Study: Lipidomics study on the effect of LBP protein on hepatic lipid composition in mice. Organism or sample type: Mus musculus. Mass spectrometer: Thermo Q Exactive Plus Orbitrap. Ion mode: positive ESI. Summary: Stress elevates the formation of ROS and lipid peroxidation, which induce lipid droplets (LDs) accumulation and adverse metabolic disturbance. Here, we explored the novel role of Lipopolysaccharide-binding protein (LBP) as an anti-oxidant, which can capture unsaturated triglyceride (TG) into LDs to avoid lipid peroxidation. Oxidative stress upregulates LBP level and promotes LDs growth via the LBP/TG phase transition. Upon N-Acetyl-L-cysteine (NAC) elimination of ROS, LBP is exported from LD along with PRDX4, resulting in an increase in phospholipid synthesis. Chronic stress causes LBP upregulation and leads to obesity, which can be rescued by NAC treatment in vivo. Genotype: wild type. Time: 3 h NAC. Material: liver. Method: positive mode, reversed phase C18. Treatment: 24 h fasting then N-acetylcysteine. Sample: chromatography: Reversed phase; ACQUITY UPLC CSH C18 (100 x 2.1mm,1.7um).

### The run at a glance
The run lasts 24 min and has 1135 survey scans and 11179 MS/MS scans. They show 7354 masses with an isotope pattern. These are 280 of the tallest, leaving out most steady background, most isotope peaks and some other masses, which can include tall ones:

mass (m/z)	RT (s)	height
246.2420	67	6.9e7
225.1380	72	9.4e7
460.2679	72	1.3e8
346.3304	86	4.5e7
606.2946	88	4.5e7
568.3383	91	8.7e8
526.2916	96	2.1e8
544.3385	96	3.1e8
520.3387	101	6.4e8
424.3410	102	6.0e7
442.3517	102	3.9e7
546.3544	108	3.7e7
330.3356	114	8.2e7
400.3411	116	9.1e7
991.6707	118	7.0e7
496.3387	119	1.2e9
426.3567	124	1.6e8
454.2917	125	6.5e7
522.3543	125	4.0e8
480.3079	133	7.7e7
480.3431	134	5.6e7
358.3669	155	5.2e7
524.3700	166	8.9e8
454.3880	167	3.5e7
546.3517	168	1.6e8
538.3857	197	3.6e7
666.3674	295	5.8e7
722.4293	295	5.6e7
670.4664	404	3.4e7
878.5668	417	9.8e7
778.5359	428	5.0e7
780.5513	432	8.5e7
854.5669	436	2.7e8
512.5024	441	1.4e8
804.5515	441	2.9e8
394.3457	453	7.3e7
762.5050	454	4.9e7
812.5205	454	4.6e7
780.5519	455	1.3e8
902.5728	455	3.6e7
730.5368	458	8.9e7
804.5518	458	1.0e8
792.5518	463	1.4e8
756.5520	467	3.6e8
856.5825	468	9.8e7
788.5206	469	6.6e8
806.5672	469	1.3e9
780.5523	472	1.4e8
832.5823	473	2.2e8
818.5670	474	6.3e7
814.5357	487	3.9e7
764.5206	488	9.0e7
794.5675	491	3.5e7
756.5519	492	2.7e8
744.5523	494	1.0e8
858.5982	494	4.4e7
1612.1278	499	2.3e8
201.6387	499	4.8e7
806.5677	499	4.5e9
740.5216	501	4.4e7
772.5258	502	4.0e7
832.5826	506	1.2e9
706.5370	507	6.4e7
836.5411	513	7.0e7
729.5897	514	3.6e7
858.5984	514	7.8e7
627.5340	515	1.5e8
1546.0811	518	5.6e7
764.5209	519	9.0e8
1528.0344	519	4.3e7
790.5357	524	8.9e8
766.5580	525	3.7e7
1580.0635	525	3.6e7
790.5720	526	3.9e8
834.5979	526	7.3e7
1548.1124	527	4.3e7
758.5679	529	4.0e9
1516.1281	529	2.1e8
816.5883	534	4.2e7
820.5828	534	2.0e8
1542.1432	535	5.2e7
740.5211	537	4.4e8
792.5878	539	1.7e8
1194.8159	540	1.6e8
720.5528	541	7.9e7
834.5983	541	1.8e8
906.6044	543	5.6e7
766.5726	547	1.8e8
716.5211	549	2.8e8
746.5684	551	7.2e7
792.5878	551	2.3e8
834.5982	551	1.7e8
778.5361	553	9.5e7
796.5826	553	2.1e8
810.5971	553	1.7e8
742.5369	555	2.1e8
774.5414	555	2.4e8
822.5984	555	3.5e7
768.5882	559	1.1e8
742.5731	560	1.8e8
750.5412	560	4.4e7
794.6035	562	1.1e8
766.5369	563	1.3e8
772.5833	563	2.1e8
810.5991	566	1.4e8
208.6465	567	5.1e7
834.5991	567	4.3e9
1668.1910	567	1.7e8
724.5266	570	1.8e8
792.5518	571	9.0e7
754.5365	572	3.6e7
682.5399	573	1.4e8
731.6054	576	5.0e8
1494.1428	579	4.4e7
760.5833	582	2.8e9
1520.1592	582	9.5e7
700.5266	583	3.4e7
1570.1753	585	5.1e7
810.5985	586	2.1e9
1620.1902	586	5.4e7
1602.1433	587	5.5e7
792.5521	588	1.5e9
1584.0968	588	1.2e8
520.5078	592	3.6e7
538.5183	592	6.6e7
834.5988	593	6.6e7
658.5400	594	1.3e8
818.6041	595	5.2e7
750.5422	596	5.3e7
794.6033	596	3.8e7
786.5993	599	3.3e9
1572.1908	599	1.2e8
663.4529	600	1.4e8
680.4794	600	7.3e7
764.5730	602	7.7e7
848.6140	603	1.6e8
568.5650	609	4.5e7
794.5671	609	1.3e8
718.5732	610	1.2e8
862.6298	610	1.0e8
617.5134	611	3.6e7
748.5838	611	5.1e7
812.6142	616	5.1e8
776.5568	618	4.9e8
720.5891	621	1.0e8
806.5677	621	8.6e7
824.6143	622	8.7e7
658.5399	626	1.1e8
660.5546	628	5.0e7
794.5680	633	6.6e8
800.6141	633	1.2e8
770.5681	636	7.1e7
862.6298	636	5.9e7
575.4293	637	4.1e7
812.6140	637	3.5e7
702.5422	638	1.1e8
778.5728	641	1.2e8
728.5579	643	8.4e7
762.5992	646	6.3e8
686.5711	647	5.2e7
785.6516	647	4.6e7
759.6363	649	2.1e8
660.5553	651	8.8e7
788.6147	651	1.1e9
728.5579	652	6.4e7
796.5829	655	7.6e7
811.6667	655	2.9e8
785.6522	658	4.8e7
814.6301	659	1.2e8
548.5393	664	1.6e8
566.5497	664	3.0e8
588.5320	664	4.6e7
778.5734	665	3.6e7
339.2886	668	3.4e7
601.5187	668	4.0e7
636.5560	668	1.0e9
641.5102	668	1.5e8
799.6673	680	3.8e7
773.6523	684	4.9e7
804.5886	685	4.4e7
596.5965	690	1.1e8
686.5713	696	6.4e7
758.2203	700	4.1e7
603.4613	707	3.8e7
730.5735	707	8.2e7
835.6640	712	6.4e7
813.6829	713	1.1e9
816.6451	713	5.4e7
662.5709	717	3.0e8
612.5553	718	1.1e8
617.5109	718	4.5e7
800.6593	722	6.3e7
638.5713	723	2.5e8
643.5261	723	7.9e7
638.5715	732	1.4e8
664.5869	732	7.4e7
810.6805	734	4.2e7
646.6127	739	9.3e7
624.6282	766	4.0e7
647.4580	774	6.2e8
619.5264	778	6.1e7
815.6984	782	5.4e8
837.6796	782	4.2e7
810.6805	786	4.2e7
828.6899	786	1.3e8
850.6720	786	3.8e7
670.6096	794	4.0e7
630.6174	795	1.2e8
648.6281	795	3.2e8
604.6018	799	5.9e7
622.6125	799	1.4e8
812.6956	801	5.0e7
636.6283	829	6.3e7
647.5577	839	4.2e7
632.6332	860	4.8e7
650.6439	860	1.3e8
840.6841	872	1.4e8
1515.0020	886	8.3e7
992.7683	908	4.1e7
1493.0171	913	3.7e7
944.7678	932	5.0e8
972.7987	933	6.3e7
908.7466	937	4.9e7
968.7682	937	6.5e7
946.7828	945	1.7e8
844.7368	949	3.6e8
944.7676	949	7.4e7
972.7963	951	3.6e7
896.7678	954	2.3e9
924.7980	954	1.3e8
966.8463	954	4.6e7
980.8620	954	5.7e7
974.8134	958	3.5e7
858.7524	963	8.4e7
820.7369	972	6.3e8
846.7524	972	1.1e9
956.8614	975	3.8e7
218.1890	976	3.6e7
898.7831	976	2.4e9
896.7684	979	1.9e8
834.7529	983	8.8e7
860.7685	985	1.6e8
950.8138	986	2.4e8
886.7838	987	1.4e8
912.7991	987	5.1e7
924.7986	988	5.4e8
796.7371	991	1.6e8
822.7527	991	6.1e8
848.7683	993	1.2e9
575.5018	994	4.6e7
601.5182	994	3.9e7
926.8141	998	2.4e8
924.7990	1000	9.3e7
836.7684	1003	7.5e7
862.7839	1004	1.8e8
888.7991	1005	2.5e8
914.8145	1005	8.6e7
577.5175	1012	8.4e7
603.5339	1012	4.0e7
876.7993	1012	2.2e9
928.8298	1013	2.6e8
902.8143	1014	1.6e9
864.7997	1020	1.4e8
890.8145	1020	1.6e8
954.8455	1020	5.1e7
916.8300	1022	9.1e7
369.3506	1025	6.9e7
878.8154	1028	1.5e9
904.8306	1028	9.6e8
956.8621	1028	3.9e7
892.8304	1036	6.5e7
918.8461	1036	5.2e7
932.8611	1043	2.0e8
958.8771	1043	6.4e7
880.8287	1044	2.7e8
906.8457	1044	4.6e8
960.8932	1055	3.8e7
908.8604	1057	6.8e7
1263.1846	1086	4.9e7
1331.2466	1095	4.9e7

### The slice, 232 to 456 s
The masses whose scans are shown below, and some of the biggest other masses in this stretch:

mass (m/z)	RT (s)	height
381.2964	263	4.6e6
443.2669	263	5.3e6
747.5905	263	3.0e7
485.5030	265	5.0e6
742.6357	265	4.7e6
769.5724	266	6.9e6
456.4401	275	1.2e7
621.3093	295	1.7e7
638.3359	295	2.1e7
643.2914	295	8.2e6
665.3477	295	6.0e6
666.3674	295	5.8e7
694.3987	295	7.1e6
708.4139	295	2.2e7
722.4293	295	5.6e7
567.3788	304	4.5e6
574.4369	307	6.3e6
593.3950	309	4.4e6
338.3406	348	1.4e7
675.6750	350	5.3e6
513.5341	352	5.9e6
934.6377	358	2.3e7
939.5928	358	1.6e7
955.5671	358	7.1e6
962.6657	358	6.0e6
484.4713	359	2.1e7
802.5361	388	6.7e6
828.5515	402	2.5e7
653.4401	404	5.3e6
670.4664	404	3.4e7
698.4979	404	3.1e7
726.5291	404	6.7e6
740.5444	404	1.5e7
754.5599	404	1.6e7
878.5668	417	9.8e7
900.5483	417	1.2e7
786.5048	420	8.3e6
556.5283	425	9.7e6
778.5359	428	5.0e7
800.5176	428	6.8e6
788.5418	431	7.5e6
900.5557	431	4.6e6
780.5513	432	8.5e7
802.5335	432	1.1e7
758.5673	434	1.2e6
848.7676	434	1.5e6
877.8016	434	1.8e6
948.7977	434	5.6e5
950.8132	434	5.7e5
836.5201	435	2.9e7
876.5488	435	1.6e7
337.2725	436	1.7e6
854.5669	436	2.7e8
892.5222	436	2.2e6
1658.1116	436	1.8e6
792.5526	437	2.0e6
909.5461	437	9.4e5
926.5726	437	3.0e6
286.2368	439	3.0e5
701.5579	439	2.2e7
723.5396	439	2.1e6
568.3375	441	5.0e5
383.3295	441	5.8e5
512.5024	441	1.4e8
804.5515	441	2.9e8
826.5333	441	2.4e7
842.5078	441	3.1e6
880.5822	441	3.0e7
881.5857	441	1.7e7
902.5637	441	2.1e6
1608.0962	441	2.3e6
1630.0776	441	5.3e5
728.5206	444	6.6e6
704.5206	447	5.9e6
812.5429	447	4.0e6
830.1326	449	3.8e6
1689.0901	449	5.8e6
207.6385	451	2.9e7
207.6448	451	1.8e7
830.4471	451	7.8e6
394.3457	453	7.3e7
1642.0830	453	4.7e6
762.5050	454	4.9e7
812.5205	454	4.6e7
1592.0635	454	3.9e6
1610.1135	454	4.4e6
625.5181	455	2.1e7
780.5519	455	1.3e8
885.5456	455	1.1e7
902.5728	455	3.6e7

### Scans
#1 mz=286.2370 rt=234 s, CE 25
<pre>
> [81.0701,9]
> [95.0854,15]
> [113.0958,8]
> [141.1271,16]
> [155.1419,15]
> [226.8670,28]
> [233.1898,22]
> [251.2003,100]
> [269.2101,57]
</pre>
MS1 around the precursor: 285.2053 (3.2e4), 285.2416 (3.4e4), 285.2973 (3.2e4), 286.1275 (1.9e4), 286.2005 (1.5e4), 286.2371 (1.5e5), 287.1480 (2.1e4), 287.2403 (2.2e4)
C16H32NO3+; most likely C16H28O3 as [M+NH4]+. No structure assigned. (p = 0.83).
Fragment ions:
  81.0701: C6H9+
  95.0854: C7H11+ (C9H21NO3 lost)
  113.0958: C7H13O+ (C9H19NO2 lost)
  141.1271: C9H17O+ (C7H15NO2 lost)
  233.1898: C16H25O+ (2 H2O + NH3 lost)
  251.2003: C16H27O2+ (H2O + NH3 lost)

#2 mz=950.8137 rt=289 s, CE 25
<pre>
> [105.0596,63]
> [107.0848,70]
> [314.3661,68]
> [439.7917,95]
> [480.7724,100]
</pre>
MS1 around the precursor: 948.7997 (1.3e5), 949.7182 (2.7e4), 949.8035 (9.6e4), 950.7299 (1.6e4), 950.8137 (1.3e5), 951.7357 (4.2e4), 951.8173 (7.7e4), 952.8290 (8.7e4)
Ion formula probably C61H108NO6+.

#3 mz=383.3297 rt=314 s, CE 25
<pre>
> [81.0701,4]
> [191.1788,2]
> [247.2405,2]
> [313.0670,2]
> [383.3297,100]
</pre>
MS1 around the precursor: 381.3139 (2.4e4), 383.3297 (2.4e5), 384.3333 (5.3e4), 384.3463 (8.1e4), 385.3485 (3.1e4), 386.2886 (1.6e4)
Ion formula probably C27H43O+. (p = 0.55).
Chance of each structure for C27H42O [M+H]+:
  0.33 3,5-cholestadien-7-one, CC(C)CCCC(C)C1CCC2C3C(=O)C=C4C=CCCC4(C)C3CCC12C
  0.67 other
Fragment ions:
  81.0701: C6H9+
  191.1788: C14H23+ (C13H20O lost)
  383.3297: C27H43O+ precursor

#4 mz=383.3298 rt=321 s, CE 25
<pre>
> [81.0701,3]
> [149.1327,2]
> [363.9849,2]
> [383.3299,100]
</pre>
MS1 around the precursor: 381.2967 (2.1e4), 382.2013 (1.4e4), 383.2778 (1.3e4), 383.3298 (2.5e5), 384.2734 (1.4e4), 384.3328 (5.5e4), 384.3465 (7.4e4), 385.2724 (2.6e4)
Ion formula probably C27H43O+. (p = 0.73).
Fragment ions:
  81.0701: C6H9+
  149.1327: C11H17+
  383.3299: C27H43O+ precursor

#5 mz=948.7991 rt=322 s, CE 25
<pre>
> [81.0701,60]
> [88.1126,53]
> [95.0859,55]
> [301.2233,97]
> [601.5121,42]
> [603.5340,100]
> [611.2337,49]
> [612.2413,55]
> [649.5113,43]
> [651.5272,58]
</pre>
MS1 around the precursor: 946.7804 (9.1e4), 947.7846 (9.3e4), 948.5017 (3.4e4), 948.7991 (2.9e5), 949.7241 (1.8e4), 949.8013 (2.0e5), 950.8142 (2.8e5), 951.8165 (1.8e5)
Ion formula probably C61H106NO6+.

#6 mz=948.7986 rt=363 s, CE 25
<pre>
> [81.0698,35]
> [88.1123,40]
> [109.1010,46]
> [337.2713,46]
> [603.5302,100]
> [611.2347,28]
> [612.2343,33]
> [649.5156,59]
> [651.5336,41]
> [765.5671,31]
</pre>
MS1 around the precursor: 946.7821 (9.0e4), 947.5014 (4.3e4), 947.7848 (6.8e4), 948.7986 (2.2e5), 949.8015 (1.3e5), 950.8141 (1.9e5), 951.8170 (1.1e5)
Composition C61H106NO6+; not identified further.

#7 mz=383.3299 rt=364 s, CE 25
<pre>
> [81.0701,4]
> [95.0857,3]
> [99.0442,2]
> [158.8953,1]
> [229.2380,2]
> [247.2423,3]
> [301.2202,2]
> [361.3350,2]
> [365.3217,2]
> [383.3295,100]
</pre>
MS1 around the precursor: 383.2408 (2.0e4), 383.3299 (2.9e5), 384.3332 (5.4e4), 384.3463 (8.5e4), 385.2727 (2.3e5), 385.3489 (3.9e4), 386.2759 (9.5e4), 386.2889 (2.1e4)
Composition C27H43O+; not identified further. (p = 1.00).
Chance of each structure:
  0.28 3,5-cholestadien-7-one, CC(C)CCCC(C)C1CCC2C3C(=O)C=C4C=CCCC4(C)C3CCC12C as [M+H]+
  0.13 7-Oxocholesterol, CC(C)CCCC(C)C1CCC2C3C(=O)C=C4CC(O)CCC4(C)C3CCC12C as [M+H-H2O]+
  0.07 CC(C)CCCC(C)C1CCC2C3C(C=O)=C4C=CCCC4(C)C3CCC12C as [M+H]+
  0.05 CC1=C(C#CC2=CCCC3(C)C2CCC3C(C)CCCC(C)C)CC(O)CC1 as [M+H]+
  0.03 CC(C)CCCC(C)C1CCC2C3CC(=O)C4=CC=CCC4(C)C3CCC12C as [M+H]+
  0.44 other
Fragment ions:
  81.0701: C6H9+
  95.0857: C7H11+
  247.2423: C18H31+ (C9H12O lost)
  365.3217: C27H41+ (H2O lost)
  383.3295: C27H43O+ precursor

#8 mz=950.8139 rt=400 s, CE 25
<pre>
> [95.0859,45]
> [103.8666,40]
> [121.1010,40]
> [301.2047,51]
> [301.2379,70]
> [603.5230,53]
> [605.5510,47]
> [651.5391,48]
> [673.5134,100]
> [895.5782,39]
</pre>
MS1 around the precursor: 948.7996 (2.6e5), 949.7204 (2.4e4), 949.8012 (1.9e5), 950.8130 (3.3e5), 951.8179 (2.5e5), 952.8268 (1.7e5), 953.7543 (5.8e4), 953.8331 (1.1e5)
Ion formula probably C61H108NO6+. (p = 0.81).
Fragment ions:
  95.0859: C7H11+
  121.1010: C9H13+
  301.2047: C19H27NO2+•
  301.2379: C17H33O4+
  603.5230: C38H69NO4+•
  605.5510: C39H73O4+

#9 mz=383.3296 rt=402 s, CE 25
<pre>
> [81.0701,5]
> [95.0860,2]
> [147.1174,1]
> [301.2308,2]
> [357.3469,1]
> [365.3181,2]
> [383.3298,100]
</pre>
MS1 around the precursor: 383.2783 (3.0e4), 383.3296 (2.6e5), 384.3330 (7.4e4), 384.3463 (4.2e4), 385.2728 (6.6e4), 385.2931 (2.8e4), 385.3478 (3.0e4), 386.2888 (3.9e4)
Ion formula probably C27H43O+. (p = 0.86).
Chance of each structure:
  0.25 3,5-cholestadien-7-one, CC(C)CCCC(C)C1CCC2C3C(=O)C=C4C=CCCC4(C)C3CCC12C as [M+H]+
  0.11 7-Oxocholesterol, CC(C)CCCC(C)C1CCC2C3C(=O)C=C4CC(O)CCC4(C)C3CCC12C as [M+H-H2O]+
  0.11 CC(C)CCCC(C)C1CCC2C3C(C=O)=C4C=CCCC4(C)C3CCC12C as [M+H]+
  0.53 other
Fragment ions:
  81.0701: C6H9+
  95.0860: C7H11+
  147.1174: C11H15+
  383.3298: C27H43O+ precursor

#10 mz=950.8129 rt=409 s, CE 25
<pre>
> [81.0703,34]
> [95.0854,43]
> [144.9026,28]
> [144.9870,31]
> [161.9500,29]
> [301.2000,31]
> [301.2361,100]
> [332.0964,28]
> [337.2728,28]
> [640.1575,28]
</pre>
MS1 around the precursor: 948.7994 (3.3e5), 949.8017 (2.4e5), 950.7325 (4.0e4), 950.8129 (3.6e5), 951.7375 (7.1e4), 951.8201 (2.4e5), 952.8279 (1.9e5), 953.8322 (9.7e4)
Ion formula probably C61H108NO6+.

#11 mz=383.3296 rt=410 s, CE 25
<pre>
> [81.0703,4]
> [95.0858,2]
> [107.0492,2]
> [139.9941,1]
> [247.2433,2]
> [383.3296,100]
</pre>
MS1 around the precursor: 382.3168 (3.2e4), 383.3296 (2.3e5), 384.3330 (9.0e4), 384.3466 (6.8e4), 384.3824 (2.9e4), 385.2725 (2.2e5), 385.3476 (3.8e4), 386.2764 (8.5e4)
Composition C27H43O+; not identified further. (p = 0.98).
Chance of each structure:
  0.40 3,5-cholestadien-7-one, CC(C)CCCC(C)C1CCC2C3C(=O)C=C4C=CCCC4(C)C3CCC12C as [M+H]+
  0.15 CC(C)CCCC(C)C1CCC2C3C(C=O)=C4C=CCCC4(C)C3CCC12C as [M+H]+
  0.04 CC(C)CCCC(C)C1CCC2C3C(O)C4OC45CC(O)CCC5(C)C3CCC12C as [M+H-2H2O]+
  0.04 7-Oxocholesterol, CC(C)CCCC(C)C1CCC2C3C(=O)C=C4CC(O)CCC4(C)C3CCC12C as [M+H-H2O]+
  0.37 other
Fragment ions:
  81.0703: C6H9+
  95.0858: C7H11+
  107.0492: C7H7O+
  247.2433: C18H31+ (C9H12O lost)
  383.3296: C27H43O+ precursor

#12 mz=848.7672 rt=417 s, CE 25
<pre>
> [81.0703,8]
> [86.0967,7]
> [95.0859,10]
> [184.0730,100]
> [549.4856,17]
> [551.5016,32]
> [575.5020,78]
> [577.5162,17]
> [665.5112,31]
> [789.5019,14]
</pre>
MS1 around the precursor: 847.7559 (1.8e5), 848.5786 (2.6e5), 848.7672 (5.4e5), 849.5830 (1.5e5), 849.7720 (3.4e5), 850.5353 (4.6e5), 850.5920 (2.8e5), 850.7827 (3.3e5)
triacylglycerol; TG 50:2; C53H98O6; [M+NH4]+.
Fragment ions:
  81.0703: C6H9+
  95.0859: C7H11+
  575.5020: C37H67O4+

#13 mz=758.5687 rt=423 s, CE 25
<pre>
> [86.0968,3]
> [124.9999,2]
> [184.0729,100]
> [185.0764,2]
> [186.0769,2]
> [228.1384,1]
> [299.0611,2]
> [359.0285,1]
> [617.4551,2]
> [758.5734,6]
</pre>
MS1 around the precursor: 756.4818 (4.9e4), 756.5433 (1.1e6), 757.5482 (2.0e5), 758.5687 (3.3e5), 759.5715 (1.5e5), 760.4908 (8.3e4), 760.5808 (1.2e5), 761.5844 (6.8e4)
PC 34:2, C42H80NO8P, [M+H]+; phosphatidylcholine by its class-specific fragments. Only the total of carbons and double bonds is known.
Fragment ions:
  184.0729: C5H15NO4P+
  758.5734: C42H81NO8P+ precursor

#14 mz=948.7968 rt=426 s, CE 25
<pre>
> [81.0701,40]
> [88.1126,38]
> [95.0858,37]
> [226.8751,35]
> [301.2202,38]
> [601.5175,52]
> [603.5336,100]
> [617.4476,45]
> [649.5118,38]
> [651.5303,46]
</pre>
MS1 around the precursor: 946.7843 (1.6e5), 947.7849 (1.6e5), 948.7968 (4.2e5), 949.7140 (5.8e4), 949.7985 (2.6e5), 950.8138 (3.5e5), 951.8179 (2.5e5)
Ion formula probably C61H106NO6+.

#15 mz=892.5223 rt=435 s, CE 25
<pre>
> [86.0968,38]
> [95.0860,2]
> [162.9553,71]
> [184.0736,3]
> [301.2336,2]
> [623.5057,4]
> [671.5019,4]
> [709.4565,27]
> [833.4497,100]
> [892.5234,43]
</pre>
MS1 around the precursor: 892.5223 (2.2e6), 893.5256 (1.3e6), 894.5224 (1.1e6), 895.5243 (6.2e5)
Probably PC 42:10, C50H80NO8P, as [M+K]+. Another ion of the same compound would help confirm this. (p = 0.89).
Fragment ions:
  86.0968: C5H12N+
  162.9553: C2H5KO4P+
  623.5057: C41H67O4+
  709.4565: C38H71KO7P+ (C12H9NO lost)
  833.4497: C47H71KO8P+ (C3H9N lost)
  892.5234: C50H80KNO8P+ precursor

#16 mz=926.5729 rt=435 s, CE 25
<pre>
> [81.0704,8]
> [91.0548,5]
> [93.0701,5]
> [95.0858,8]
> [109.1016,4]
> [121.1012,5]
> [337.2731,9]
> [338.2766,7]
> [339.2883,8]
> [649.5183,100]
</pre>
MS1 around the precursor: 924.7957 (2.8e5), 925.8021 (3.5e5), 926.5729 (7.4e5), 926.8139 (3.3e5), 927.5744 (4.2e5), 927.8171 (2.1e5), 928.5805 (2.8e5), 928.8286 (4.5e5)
PI 40:7, C49H81O13P, [M+NH4]+; phosphatidylinositol by its class-specific fragments.
Fragment ions:
  81.0704: C6H9+
  91.0548: C7H7+
  93.0701: C7H9+
  95.0858: C7H11+
  109.1016: C8H13+
  121.1012: C9H13+
  337.2731: C21H37O3+

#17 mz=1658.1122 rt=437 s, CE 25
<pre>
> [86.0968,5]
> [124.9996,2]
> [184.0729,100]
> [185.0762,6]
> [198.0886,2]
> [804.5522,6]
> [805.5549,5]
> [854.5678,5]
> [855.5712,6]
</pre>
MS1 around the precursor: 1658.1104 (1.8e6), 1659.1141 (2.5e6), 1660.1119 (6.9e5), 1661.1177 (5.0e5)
Ion formula probably C94H160N2NaO16P2+.
Fragment ions:
  86.0968: C5H12N+

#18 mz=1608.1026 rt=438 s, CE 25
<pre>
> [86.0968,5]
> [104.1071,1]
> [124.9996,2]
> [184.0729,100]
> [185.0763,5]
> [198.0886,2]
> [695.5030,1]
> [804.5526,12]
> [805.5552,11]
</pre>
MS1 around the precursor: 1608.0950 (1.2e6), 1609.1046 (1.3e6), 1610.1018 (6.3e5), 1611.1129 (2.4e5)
Probably PC 38:7, C46H78NO8P, as [2M+H]+. Another ion of the same compound would help confirm this. (p = 0.85).
Fragment ions:
  86.0968: C5H12N+
  184.0729: C5H15NO4P+

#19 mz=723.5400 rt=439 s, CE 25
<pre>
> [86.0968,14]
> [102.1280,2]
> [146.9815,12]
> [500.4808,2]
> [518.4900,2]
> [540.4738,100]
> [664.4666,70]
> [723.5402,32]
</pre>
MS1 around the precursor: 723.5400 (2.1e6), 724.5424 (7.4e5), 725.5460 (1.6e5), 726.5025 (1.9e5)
A weak lead: SM 34:2;O2, C39H77N2O6P, [M+Na]+. (p = 0.55).
Fragment ions:
  86.0968: C5H12N+
  146.9815: C2H5NaO4P+
  540.4738: C34H63NNaO2+ (C5H14NO4P lost)
  664.4666: C36H68NNaO6P+ (C3H9N lost)
  723.5402: C39H77N2NaO6P+ precursor

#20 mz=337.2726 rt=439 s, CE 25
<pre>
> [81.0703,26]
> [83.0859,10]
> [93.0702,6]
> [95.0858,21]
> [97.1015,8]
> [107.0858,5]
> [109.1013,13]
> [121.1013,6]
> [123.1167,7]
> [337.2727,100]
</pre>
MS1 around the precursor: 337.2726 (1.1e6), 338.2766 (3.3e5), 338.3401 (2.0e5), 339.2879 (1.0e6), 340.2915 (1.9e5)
C21H37O3+; most likely C21H38O4 as [M+H-H2O]+. No structure assigned. (p = 0.88).
Fragment ions:
  81.0703: C6H9+
  83.0859: C6H11+
  93.0702: C7H9+
  95.0858: C7H11+
  97.1015: C7H13+
  107.0858: C8H11+
  109.1013: C8H13+
  121.1013: C9H13+
  123.1167: C9H15+
  337.2727: C21H37O3+ precursor

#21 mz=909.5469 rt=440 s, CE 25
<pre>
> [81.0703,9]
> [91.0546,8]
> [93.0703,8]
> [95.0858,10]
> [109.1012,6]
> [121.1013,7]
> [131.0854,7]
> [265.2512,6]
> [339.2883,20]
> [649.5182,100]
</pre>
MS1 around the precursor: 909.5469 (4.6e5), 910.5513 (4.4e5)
Elutes with scan 16, and together they fit one molecule, C49H81O13P, as [M+NH4]+ there and [M+H]+ here. The ion is then C49H82O13P+.
Fragment ions:
  81.0703: C6H9+
  91.0546: C7H7+
  93.0703: C7H9+
  95.0858: C7H11+
  109.1012: C8H13+
  121.1013: C9H13+
  131.0854: C10H11+

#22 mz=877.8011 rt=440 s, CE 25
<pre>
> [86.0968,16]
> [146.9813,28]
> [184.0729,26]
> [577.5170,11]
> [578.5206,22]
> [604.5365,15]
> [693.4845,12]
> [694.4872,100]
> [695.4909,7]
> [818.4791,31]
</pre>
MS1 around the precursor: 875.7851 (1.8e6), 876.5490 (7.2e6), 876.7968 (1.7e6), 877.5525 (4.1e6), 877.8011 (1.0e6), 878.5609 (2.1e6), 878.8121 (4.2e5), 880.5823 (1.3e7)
Composition C55H106NO6+; not identified further. What was isolated is the M+1 isotope of that ion. The spectrum may be mixed.

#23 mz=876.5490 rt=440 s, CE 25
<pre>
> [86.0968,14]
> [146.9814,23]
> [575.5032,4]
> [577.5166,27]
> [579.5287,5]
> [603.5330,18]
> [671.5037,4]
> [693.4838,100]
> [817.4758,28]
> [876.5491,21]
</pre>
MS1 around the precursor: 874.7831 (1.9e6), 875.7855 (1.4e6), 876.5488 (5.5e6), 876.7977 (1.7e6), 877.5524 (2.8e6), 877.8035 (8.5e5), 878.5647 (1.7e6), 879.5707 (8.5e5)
Elutes with scan 15, and together they fit one molecule, C50H80NO8P, as [M+K]+ there and [M+Na]+ here. [M+Na]+ of PC 42:10, C50H80NO8P. Another ion of the same compound would help confirm this. (p = 0.92).
Fragment ions:
  86.0968: C5H12N+
  146.9814: C2H5NaO4P+
  577.5166: C35H70NaO4+
  603.5330: C37H72NaO4+
  817.4758: C47H71NaO8P+ (C3H9N lost)
  876.5491: C50H80NNaO8P+ precursor

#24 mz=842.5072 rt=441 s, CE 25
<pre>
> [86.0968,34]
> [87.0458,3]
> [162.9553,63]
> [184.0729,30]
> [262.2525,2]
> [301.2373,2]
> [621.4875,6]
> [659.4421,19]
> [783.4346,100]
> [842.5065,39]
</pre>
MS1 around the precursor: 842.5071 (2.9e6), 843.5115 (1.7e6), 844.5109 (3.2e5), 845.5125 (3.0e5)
Comes out with scan 18, and the two masses fit one molecule, C46H78NO8P, as [2M+H]+ there and [M+K]+ here. A weak lead: PC 38:7, C46H78NO8P, [M+K]+. Another ion of the same compound would help confirm this. (p = 0.69).
Fragment ions:
  86.0968: C5H12N+
  162.9553: C2H5KO4P+
  783.4346: C43H69KO8P+ (C3H9N lost)
  842.5065: C46H78KNO8P+ precursor

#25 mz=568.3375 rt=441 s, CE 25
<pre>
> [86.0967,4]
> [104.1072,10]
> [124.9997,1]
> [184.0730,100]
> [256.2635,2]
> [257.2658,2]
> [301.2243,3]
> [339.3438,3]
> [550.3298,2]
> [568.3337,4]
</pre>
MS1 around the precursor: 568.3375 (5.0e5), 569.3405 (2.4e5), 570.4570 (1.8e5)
Lipid: LPC 22:6 (C30H50NO7P, [M+H]+).
Fragment ions:
  86.0967: C5H12N+
  104.1072: C5H14NO+
  184.0730: C5H15NO4P+

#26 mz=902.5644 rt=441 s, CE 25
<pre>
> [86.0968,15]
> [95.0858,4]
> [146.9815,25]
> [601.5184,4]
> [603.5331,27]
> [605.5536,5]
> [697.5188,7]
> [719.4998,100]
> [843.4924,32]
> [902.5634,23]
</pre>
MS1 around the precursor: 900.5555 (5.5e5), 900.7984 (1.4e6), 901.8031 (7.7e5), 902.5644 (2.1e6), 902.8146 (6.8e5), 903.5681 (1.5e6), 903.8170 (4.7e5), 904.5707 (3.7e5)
A weak lead: PC 44:11, C52H82NO8P, [M+Na]+. (p = 0.59).
Fragment ions:
  86.0968: C5H12N+
  146.9815: C2H5NaO4P+
  843.4924: C49H73NaO8P+ (C3H9N lost)
  902.5634: C52H82NNaO8P+ precursor

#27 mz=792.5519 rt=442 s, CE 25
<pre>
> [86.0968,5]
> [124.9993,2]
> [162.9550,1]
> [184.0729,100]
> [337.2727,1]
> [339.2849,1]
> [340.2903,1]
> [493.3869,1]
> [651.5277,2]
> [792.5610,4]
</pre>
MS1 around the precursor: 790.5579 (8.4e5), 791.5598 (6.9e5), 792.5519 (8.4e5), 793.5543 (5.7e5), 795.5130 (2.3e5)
Composition C45H79NO8P+; not identified further. (p = 0.99).
Fragment ions:
  86.0968: C5H12N+
  184.0729: C5H15NO4P+
  792.5610: C45H79NO8P+ precursor

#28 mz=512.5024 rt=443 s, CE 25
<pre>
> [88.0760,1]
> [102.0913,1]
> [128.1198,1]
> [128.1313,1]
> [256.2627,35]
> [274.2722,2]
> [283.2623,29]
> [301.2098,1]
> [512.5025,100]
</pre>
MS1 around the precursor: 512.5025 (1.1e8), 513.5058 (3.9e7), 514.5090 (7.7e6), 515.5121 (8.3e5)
Composition C32H66NO3+; not identified further.

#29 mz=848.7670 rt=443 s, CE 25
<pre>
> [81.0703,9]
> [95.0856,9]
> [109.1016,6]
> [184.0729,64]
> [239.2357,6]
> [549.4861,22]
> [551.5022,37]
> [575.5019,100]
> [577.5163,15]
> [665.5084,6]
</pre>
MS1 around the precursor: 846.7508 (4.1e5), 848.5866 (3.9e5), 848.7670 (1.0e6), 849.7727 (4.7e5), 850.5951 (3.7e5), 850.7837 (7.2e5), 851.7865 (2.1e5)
Level 3: TG 50:2 | C53H98O6 | [M+NH4]+.
Fragment ions:
  81.0703: C6H9+
  95.0856: C7H11+
  109.1016: C8H13+
  551.5022: C35H67O4+
  575.5019: C37H67O4+

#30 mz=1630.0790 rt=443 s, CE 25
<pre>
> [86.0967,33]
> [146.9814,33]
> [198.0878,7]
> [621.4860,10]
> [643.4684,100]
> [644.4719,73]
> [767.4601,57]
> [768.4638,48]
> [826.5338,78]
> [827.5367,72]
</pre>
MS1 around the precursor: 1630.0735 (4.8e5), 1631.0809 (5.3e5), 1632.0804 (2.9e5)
Comes out with scan 18, and the two masses fit one molecule, C46H78NO8P, as [2M+H]+ there and [2M+Na]+ here. So this ion is probably C92H156N2NaO16P2+.

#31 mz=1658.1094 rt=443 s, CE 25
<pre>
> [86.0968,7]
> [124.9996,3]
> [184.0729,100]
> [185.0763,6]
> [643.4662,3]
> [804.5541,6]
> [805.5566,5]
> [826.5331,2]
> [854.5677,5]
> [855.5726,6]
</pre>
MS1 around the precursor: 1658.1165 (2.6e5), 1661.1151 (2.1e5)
Ion formula probably C94H160N2NaO16P2+.
Fragment ions:
  86.0968: C5H12N+

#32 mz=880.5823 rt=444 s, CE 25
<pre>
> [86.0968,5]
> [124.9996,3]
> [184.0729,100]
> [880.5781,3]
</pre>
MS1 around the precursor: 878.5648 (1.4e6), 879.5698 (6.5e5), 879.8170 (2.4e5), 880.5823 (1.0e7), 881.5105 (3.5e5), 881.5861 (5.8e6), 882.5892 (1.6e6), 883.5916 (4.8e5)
Comes out with scan 26, and together they fit one molecule, C52H82NO8P, as [M+Na]+ there and [M+H]+ here. That would make the ion C52H83NO8P+.
Fragment ions:
  86.0968: C5H12N+
  184.0729: C5H15NO4P+
  880.5781: C52H83NO8P+ precursor

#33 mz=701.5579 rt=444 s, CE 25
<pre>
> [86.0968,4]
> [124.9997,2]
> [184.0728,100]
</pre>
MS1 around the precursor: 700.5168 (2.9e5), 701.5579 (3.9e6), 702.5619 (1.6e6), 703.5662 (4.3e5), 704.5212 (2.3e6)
Comes out with scan 19, and the two masses fit one molecule, C39H77N2O6P, as [M+Na]+ there and [M+H]+ here. The ion is then C39H78N2O6P+.
Fragment ions:
  184.0728: C5H15NO4P+

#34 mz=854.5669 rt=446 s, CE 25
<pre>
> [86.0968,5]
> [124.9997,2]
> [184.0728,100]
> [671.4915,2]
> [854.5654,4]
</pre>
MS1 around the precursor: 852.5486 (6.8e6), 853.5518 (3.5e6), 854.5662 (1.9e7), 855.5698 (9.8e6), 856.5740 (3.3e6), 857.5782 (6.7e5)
Appears at about the same time as scan 15, and the two masses fit one molecule, C50H80NO8P, as [M+K]+ there and [M+H]+ here. [M+H]+ of PC 42:10, C50H80NO8P. (p = 0.98).
Fragment ions:
  86.0968: C5H12N+
  184.0728: C5H15NO4P+
  854.5654: C50H81NO8P+ precursor

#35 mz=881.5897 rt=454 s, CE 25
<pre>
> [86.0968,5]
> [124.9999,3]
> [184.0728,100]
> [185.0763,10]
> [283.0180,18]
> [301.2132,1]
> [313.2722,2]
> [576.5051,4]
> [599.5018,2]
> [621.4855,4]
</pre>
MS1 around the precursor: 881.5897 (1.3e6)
Ion formula probably C52H83NO8P+. What was isolated is the M+1 isotope of that ion. (p = 0.72)

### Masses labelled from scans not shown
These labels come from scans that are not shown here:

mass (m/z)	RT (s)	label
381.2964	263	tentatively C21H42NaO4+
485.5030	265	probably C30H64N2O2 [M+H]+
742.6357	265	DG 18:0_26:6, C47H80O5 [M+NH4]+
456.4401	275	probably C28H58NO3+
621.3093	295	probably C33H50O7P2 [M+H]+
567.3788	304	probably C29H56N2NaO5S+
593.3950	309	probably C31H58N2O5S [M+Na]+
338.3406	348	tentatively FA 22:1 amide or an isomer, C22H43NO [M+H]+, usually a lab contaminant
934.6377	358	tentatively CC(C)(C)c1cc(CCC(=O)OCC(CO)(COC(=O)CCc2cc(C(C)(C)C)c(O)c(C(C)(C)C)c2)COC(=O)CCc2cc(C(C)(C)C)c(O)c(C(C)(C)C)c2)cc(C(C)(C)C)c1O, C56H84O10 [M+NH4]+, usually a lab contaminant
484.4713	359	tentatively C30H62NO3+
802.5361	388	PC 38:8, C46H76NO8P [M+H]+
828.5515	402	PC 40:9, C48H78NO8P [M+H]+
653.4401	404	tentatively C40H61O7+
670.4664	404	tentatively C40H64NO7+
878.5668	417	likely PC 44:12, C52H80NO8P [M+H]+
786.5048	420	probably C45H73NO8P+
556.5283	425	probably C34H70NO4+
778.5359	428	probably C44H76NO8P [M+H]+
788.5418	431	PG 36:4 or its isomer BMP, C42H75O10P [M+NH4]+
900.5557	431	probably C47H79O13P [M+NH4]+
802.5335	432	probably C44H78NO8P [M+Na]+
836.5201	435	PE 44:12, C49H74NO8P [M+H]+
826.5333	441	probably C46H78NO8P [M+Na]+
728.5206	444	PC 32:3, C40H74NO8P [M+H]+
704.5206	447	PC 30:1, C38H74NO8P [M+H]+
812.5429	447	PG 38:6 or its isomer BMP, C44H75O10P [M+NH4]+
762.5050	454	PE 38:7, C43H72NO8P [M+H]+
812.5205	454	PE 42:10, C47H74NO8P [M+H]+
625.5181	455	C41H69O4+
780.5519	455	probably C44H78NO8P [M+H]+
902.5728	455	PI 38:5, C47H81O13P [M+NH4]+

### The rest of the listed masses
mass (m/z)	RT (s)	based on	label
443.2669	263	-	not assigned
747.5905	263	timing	probably [M+Na]+ of the molecule that gives 742.6357 (DG 18:0_26:6)
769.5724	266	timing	probably [M+2Na-H]+ of the molecule that gives 742.6357 (DG 18:0_26:6)
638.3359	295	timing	probably [M+NH4]+ of the molecule that gives 621.3093 (C33H50O7P2)
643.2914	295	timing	probably [M+Na]+ of the molecule that gives 621.3093 (C33H50O7P2)
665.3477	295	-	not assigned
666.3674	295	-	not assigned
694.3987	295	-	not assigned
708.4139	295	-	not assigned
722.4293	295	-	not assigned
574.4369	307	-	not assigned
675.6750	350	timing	probably [2M+H]+ of the molecule that gives 338.3406 (tentatively FA 22:1 amide or an isomer), usually a lab contaminant
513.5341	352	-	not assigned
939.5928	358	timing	probably [M+Na]+ of the molecule that gives 934.6377 (C56H84O10), usually a lab contaminant
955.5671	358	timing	probably [M+K]+ of the molecule that gives 934.6377 (C56H84O10), usually a lab contaminant
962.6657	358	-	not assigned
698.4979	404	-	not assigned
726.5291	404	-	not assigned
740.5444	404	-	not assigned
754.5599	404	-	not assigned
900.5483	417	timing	probably [M+Na]+ of the molecule that gives 878.5668 (likely PC 44:12)
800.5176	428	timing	probably [M+Na]+ of the molecule that gives 778.5359 (C44H76NO8P)
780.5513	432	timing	probably [M+H]+ of the molecule that gives 802.5335 (C44H78NO8P)
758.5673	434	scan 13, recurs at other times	PC 34:2, C42H80NO8P [M+H]+ (perhaps background, or a peak's tail)
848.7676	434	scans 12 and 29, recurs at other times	TG 50:2, C53H98O6 [M+NH4]+ (perhaps background, or a peak's tail)
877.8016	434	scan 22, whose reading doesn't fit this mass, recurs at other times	not assigned (perhaps background, or a peak's tail)
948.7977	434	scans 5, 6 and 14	tentatively C61H106NO6+
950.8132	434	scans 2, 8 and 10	tentatively C61H108NO6+
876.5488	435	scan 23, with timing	probably [M+Na]+ of the molecule that gives 854.5669 (PC 42:10)
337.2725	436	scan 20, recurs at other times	probably C21H38O4 [M+H-H2O]+ (perhaps background, or a peak's tail)
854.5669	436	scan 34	PC 42:10, C50H80NO8P [M+H]+
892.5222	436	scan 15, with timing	probably [M+K]+ of the molecule that gives 854.5669 (PC 42:10)
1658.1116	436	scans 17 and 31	tentatively C94H160N2NaO16P2+
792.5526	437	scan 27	C45H79NO8P+
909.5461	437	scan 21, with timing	probably [M+H]+ of the molecule that gives 926.5726 (PI 40:7)
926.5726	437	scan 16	PI 40:7, C49H81O13P [M+NH4]+
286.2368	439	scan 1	probably C16H28O3 [M+NH4]+
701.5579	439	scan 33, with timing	probably [M+H]+ of the molecule that gives 723.5396 (tentatively SM 34:2;O2)
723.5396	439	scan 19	tentatively SM 34:2;O2, C39H77N2O6P [M+Na]+
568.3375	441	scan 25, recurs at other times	LPC 22:6, C30H50NO7P [M+H]+ (perhaps background, or a peak's tail)
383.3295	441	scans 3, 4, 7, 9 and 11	tentatively C27H43O+
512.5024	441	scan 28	probably C32H66NO3+
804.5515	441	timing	probably [M+H]+ of the molecule that gives 1608.0962 (likely PC 38:7)
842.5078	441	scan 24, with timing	probably [M+K]+ of the molecule that gives 1608.0962 (likely PC 38:7)
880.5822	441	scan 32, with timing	probably [M+H]+ of the molecule that gives 902.5637 (tentatively PC 44:11)
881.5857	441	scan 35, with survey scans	probably an isotope peak of 880.5822
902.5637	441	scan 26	tentatively PC 44:11, C52H82NO8P [M+Na]+
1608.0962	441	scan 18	likely PC 38:7, C46H78NO8P [2M+H]+
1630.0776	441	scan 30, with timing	probably [2M+Na]+ of the molecule that gives 1608.0962 (likely PC 38:7)
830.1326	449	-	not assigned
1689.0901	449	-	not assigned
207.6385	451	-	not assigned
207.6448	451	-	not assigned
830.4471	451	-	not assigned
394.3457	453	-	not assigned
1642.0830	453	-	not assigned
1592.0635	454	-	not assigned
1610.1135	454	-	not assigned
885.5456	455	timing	probably [M+H]+ of the molecule that gives 902.5728 (PI 38:5)

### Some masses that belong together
- At 265 s, 3 masses probably come from one molecule, DG 18:0_26:6 (C47H80O5): 742.6357 [M+NH4]+, 747.5905 [M+Na]+ and 769.5724 [M+2Na-H]+.
- At 295 s, 3 masses probably come from one molecule, C33H50O7P2: 621.3093 [M+H]+, 643.2914 [M+Na]+ and 638.3359 [M+NH4]+.
- At 348 s, 2 masses probably come from one molecule, tentatively FA 22:1 amide or an isomer (C22H43NO), usually a lab contaminant: 338.3406 [M+H]+ and 675.6750 [2M+H]+.
- At 358 s, 3 masses probably come from one molecule, tentatively CC(C)(C)c1cc(CCC(=O)OCC(CO)(COC(=O)CCc2cc(C(C)(C)C)c(O)c(C(C)(C)C)c2)COC(=O)CCc2cc(C(C)(C)C)c(O)c(C(C)(C)C)c2)cc(C(C)(C)C)c1O (C56H84O10), usually a lab contaminant: 934.6377 [M+NH4]+, 939.5928 [M+Na]+ and 955.5671 [M+K]+.
- At 417 s, 2 masses probably come from one molecule, likely PC 44:12 (C52H80NO8P): 878.5668 [M+H]+ and 900.5483 [M+Na]+.
- At 428 s, 2 masses probably come from one molecule, C44H76NO8P: 778.5359 [M+H]+ and 800.5176 [M+Na]+.
- At 432 s, 2 masses probably come from one molecule, C44H78NO8P: 802.5335 [M+Na]+ and 780.5513 [M+H]+.
- At 436 s, 3 masses probably come from one molecule, PC 42:10 (C50H80NO8P): 854.5669 [M+H]+, 876.5488 [M+Na]+ and 892.5222 [M+K]+.
- At 437 s, 2 masses probably come from one molecule, PI 40:7 (C49H81O13P): 926.5726 [M+NH4]+ and 909.5461 [M+H]+.
- At 439 s, 2 masses probably come from one molecule, tentatively SM 34:2;O2 (C39H77N2O6P): 723.5396 [M+Na]+ and 701.5579 [M+H]+.
- At 441 s, 4 masses probably come from one molecule, likely PC 38:7 (C46H78NO8P): 1608.0962 [2M+H]+, 804.5515 [M+H]+, 842.5078 [M+K]+ and 1630.0776 [2M+Na]+.
- At 441 s, 2 masses probably come from one molecule, tentatively PC 44:11 (C52H82NO8P): 902.5637 [M+Na]+ and 880.5822 [M+H]+.
- At 455 s, 2 masses probably come from one molecule, PI 38:5 (C47H81O13P): 902.5728 [M+NH4]+ and 885.5456 [M+H]+.